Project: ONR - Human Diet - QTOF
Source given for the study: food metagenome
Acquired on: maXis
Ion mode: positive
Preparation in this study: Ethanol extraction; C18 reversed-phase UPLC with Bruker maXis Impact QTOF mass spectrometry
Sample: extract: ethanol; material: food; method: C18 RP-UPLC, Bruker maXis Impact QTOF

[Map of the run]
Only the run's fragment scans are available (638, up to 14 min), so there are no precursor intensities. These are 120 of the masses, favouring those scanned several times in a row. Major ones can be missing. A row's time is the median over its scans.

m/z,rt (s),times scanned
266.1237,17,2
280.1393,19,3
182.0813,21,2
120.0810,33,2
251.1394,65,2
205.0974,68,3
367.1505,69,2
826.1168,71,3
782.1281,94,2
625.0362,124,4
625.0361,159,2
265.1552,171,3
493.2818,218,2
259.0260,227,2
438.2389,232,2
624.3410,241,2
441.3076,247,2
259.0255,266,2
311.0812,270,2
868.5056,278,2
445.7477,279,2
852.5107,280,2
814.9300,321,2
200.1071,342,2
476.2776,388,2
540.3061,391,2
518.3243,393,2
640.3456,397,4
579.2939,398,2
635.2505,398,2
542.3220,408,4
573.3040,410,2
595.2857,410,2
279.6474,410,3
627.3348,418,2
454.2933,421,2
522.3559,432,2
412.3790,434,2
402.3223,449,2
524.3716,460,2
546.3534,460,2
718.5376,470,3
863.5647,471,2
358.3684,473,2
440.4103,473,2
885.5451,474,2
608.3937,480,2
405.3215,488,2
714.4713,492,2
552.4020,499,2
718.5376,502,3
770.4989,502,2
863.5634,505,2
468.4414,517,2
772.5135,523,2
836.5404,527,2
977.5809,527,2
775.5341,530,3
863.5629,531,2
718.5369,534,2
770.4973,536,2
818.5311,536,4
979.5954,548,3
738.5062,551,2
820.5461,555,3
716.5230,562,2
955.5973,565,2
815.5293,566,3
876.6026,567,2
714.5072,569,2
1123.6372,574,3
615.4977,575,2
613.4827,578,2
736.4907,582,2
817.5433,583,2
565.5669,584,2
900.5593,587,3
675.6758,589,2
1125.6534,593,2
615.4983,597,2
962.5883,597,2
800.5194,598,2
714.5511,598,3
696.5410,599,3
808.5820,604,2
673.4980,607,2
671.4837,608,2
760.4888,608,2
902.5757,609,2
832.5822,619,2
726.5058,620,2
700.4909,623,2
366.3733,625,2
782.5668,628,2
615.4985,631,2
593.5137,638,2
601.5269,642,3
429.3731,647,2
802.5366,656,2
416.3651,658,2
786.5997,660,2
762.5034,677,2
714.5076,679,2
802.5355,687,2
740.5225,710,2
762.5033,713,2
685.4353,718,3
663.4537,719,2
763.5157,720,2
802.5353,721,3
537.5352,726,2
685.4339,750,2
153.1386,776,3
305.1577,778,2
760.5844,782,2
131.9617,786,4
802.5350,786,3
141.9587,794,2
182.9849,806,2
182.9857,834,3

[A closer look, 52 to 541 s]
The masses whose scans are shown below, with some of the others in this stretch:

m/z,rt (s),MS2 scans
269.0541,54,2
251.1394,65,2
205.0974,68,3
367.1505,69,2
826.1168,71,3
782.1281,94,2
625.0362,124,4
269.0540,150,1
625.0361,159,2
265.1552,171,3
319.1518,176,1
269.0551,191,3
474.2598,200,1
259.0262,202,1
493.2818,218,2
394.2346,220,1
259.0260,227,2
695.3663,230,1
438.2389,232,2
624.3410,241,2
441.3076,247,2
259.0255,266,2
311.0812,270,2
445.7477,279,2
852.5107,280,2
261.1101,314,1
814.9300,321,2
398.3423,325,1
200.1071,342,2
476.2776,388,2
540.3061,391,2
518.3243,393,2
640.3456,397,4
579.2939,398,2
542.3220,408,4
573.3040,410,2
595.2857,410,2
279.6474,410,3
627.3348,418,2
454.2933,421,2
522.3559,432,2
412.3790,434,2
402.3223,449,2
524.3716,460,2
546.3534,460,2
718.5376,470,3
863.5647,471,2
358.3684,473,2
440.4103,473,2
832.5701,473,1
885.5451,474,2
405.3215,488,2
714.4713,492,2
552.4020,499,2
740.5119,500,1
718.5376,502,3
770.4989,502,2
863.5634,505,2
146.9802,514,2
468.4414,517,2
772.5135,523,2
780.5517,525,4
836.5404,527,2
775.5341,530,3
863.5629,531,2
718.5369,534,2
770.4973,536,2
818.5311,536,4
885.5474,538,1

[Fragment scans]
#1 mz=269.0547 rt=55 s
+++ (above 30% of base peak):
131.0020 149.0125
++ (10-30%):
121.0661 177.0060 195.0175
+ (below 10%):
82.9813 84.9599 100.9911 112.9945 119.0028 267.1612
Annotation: Likely metal adduct ion.

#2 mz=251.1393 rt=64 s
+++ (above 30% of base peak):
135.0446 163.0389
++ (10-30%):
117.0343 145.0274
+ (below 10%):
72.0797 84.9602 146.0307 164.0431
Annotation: Fragment formulas: 163.0389 C9H7O3+, 135.0446 C8H7O2+, 117.0343 C8H5O+. Likely Caffeoyl putrescin, NCCCCNC(=O)C=Cc1ccc(O)c(O)c1 (C13H18N2O3, [M+H]+). Class: Cinnamic acids and derivatives.
Ranked candidates for C13H18N2O3 [M+H]+:
- 87% Caffeoyl putrescin, NCCCCNC(=O)C=Cc1ccc(O)c(O)c1
- 13% not listed

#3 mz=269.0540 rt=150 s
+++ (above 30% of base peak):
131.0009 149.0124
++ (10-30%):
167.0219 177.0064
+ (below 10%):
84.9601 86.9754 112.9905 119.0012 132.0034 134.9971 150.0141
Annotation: Likely metal adduct ion.

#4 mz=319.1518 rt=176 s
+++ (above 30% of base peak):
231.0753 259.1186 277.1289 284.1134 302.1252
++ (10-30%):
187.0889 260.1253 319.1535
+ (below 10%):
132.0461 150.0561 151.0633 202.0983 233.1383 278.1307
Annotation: Precursor loses NH3 to 302.1252. Peaks explained: 302.1252 C14H16N5O3+, 277.1289 C13H17N4O3+, 259.1186 C13H15N4O2+, 150.0561 C8H8NO2+. Ion formula probably C14H19N6O3+.

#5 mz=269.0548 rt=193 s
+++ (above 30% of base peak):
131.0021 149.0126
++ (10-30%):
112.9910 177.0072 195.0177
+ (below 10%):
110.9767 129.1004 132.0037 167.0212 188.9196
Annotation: Likely metal adduct ion.

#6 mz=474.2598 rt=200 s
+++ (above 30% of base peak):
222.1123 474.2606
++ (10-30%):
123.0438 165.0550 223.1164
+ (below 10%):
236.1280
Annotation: Fragments: 222.1123 C12H16NO3+, 165.0550 C9H9O3+, 123.0438 C7H7O2+. Likely Di-dihydrocaffeoyl spermidine, O=C(CCc1ccc(O)c(O)c1)NCCCCNCCCNC(=O)CCc1ccc(O)c(O)c1 (C25H35N3O6, [M+H]+). Class: Phenols.
Ranked candidates for C25H35N3O6 [M+H]+:
- 81% Di-dihydrocaffeoyl spermidine, O=C(CCc1ccc(O)c(O)c1)NCCCCNCCCNC(=O)CCc1ccc(O)c(O)c1
- 6% NCCCCN(CCCNC(=O)CCc1ccc(O)c(O)c1)C(=O)CCc1ccc(O)c(O)c1
- 3% NCCCNCCCCN(C(=O)CCc1ccc(O)c(O)c1)C(=O)CCc1ccc(O)c(O)c1
- 3% NCCCN(CCCCNC(=O)CCc1ccc(O)c(O)c1)C(=O)CCc1ccc(O)c(O)c1
- 7% not listed

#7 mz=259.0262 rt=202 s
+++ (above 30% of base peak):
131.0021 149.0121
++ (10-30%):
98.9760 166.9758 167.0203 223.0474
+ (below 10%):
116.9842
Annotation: Likely metal adduct ion.

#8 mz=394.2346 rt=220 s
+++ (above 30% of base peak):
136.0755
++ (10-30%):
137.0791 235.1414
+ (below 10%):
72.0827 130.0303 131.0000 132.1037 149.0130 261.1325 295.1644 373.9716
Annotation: Likely formula C20H31N3O5 ([M+H]+, ion C20H32N3O5+).
Ranked candidates for C20H31N3O5 [M+H]+:
- 8% Tyr-Val-Ile, CCC(C)C(NC(=O)C(NC(=O)C(N)Cc1ccc(O)cc1)C(C)C)C(=O)O
- 7% Tyr-Val-Leu, CC(C)CC(NC(=O)C(NC(=O)C(N)Cc1ccc(O)cc1)C(C)C)C(=O)O
- 85% not listed

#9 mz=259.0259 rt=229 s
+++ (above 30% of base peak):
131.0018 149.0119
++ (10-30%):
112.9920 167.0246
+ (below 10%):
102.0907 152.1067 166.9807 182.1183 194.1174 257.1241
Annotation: Likely metal adduct ion.

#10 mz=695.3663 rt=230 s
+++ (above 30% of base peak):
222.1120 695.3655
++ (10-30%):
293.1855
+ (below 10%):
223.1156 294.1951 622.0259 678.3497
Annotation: Likely formula C37H50N4O9 ([M+H]+, ion C37H51N4O9+). This scan alone may not settle the call.
Ranked candidates for C37H50N4O9 [M+H]+:
- 17% NCCCN(CCCCN(CCCNC(=O)CCc1ccc(O)c(O)c1)C(=O)CCc1ccc(O)c(O)c1)C(=O)CCc1ccc(O)c(O)c1
- 17% O=C(CCc1ccc(O)c(O)c1)NCCCNCCCCN(CCCNC(=O)CCc1ccc(O)c(O)c1)C(=O)CCc1ccc(O)c(O)c1 (in silico)
- 66% not listed

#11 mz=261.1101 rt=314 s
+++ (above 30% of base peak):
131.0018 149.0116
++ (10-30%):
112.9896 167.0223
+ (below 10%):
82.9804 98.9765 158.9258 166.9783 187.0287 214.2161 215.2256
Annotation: Reads as calcium adduct ion (CaC7H22N2O4Na+).

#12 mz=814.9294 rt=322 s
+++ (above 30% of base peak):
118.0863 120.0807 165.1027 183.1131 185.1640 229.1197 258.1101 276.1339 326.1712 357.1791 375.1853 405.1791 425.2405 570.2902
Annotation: Low-mass fragments fit 165.1027 C9H13N2O+, 120.0807 C8H10N+, 118.0863 C5H12NO2+. Commonly read as 120.0807 (phenylalanine immonium), though other structures fit.

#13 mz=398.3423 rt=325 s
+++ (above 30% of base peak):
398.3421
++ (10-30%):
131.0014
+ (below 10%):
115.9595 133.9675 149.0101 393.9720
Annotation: Ion formula probably C27H44NO+. This scan alone may not settle the call.

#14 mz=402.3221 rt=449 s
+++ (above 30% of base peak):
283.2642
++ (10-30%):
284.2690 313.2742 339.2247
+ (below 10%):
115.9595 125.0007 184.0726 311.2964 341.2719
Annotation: Formula candidates: C22H44NO5+ 0.17.

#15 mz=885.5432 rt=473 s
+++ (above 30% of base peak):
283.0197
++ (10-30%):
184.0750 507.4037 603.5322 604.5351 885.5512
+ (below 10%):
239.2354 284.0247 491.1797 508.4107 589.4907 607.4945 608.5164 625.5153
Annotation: Fragments: 607.4945 C37H67O6+, 603.5322 C37H72NaO4+, 283.0197 C6H13NaO9P+. Likely formula C45H83O13P ([M+Na]+, ion C45H83NaO13P+).

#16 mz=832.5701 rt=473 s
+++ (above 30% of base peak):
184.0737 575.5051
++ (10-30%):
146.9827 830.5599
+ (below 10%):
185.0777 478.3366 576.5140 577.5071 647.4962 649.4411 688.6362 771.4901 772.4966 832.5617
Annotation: Assigned product ions: 575.5051 C37H67O4+, 478.3366 C24H48NO8+, 184.0737 C5H15NO4P+. Ion formula probably C44H83NO11P+.

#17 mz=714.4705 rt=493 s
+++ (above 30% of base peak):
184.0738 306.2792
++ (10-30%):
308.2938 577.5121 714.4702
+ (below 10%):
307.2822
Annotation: Assigned ions: 306.2792 C20H36NO+, 184.0738 C5H15NO4P+. Likely formula C38H68NO9P ([M+H]+, ion C38H69NO9P+).

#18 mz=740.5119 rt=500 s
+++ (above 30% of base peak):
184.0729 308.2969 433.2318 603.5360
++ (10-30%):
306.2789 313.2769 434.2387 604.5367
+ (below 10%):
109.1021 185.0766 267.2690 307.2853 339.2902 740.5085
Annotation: Ion formula probably C39H74NNaO8P+. The selected precursor is its M+2 isotope peak.

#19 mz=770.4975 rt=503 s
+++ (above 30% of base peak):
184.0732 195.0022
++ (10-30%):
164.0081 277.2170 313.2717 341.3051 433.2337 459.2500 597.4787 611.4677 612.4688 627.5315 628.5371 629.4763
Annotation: Ion formula probably C41H73NO10P+. This scan alone may not settle the call.

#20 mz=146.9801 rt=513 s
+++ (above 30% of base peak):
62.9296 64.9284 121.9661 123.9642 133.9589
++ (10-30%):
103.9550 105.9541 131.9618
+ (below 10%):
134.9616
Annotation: Likely inorganic or metal-containing ion.

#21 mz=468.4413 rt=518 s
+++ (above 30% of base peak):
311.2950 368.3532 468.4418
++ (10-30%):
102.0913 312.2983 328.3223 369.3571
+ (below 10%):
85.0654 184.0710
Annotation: Assigned product ions: 368.3532 C23H46NO2+, 311.2950 C20H39O2+. Tentatively CCCCCCCCCCCCCCCCCC(=O)OCCN1C(C)(C)CC(O)CC1(C)C or a related isomer (C29H57NO3, [M+H]+). Class: Fatty Acyls.

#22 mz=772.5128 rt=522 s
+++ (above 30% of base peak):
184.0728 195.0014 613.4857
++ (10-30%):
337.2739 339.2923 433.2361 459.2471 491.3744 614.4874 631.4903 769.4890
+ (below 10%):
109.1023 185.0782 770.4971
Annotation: Fragment formulas: 491.3744 C30H51O5+, 433.2361 C21H38O7P+, 337.2739 C21H37O3+, 184.0728 C5H15NO4P+. Ion formula probably C41H75NO10P+.

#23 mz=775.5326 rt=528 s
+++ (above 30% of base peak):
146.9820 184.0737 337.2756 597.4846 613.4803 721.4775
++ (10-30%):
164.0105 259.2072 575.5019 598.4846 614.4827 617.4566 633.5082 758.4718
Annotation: Precursor loses C6H10O5 to 613.4803.

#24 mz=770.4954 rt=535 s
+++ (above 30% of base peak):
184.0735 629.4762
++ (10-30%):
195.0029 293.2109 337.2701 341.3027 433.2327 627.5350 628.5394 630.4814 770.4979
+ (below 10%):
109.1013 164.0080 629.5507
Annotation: Precursor loses C2H8NO4P to 629.4762. Assigned ions: 293.2109 C18H29O3+, 184.0735 C5H15NO4P+. Ion formula probably C41H73NO10P+.

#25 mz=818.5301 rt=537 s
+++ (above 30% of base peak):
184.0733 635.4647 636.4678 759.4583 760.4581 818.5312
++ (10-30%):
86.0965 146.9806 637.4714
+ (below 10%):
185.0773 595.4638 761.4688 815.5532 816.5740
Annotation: Precursor loses C3H9N to 759.4583. Fragments: 759.4583 C41H69NaO9P+, 86.0965 C5H12N+. Likely formula C44H78NO9P ([M+Na]+, ion C44H78NNaO9P+).

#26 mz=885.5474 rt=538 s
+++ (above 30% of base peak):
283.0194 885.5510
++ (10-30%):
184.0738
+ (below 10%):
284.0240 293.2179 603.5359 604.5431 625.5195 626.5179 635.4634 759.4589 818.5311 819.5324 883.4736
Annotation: Likely formula C45H83O13P ([M+Na]+, ion C45H83NaO13P+).

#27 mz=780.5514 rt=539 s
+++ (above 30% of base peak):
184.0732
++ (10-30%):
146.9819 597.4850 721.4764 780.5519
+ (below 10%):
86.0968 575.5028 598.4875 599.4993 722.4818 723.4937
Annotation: Precursor loses C3H9N to 721.4764. Assigned product ions: 723.4937 C39H73NaO8P+, 146.9819 C2H5NaO4P+, 86.0968 C5H12N+. Ion formula probably C42H80NNaO8P+.

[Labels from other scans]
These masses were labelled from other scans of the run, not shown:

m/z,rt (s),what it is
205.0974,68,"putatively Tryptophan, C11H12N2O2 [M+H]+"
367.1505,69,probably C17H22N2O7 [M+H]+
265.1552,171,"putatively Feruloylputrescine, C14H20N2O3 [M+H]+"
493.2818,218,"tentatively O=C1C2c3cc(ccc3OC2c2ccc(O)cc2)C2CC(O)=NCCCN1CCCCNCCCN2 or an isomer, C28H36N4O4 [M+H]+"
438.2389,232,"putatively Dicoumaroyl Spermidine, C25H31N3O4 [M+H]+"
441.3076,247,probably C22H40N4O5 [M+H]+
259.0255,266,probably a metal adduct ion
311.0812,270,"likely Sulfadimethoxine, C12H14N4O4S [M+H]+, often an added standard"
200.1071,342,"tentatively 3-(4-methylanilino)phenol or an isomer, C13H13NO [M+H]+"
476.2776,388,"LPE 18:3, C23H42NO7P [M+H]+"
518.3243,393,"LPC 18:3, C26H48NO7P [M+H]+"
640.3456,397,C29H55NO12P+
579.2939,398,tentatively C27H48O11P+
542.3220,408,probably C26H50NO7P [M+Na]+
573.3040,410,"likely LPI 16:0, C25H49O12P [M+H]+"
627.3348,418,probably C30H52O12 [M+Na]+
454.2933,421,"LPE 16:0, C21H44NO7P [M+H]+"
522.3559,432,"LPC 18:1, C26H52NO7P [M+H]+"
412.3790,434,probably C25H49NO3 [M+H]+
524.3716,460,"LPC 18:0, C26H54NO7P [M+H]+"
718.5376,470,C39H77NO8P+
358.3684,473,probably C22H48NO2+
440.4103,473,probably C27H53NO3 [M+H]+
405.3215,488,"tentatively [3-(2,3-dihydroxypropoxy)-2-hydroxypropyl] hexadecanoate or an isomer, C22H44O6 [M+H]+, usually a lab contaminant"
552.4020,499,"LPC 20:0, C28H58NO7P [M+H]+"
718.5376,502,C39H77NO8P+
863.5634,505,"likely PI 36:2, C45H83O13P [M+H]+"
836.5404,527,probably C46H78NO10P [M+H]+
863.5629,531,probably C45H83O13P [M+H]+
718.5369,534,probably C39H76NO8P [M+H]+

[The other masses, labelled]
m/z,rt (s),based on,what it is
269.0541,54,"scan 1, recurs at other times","probably a metal adduct ion (perhaps background, or a peak's tail)"
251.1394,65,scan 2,"likely Caffeoyl putrescin, C13H18N2O3 [M+H]+"
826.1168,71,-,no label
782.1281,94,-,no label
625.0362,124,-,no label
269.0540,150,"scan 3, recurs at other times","probably a metal adduct ion (perhaps background, or a peak's tail)"
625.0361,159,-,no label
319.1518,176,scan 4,tentatively C14H19N6O3+
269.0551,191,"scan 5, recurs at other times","probably a metal adduct ion (perhaps background, or a peak's tail)"
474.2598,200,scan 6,"likely Di-dihydrocaffeoyl spermidine, C25H35N3O6 [M+H]+"
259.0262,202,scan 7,probably a metal adduct ion
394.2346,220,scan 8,probably C20H31N3O5 [M+H]+
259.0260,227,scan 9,probably a metal adduct ion
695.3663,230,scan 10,probably C37H50N4O9 [M+H]+
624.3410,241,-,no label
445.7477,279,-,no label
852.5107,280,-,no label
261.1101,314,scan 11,probably a calcium adduct ion
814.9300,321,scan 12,no label
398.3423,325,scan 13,tentatively C27H44NO+
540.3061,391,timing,probably [M+Na]+ of the molecule that gives 518.3243 (LPC 18:3)
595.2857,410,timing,probably [M+Na]+ of the molecule that gives 573.3040 (likely LPI 16:0)
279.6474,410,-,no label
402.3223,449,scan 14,no label
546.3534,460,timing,probably [M+Na]+ of the molecule that gives 524.3716 (LPC 18:0)
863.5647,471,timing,probably [M+H]+ of the molecule that gives 885.5451 (C45H83O13P)
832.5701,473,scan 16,tentatively C44H83NO11P+
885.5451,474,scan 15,probably C45H83O13P [M+Na]+
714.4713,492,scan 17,probably C38H68NO9P [M+H]+
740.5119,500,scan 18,perhaps an isotope peak of C39H74NNaO8P+
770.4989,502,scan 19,tentatively C41H73NO10P+
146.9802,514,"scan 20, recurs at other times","probably an inorganic or metal-containing ion (perhaps background, or a peak's tail)"
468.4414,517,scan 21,"tentatively CCCCCCCCCCCCCCCCCC(=O)OCCN1C(C)(C)CC(O)CC1(C)C or an isomer, C29H57NO3 [M+H]+, usually a lab contaminant"
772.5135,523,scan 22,tentatively C41H75NO10P+
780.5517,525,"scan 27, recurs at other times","tentatively C42H80NNaO8P+ (perhaps background, or a peak's tail)"
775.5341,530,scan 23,no label
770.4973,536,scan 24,tentatively C41H73NO10P+
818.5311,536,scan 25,probably C44H78NO9P [M+Na]+
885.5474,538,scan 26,probably C45H83O13P [M+Na]+

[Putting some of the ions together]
- At 393 s, 2 masses probably come from one molecule, LPC 18:3 (C26H48NO7P): 518.3243 [M+H]+ and 540.3061 [M+Na]+.
- At 410 s, 2 masses probably come from one molecule, likely LPI 16:0 (C25H49O12P): 573.3040 [M+H]+ and 595.2857 [M+Na]+.
- At 460 s, 2 masses probably come from one molecule, LPC 18:0 (C26H54NO7P): 524.3716 [M+H]+ and 546.3534 [M+Na]+.
- At 474 s, 2 masses probably come from one molecule, C45H83O13P: 885.5451 [M+Na]+ and 863.5647 [M+H]+.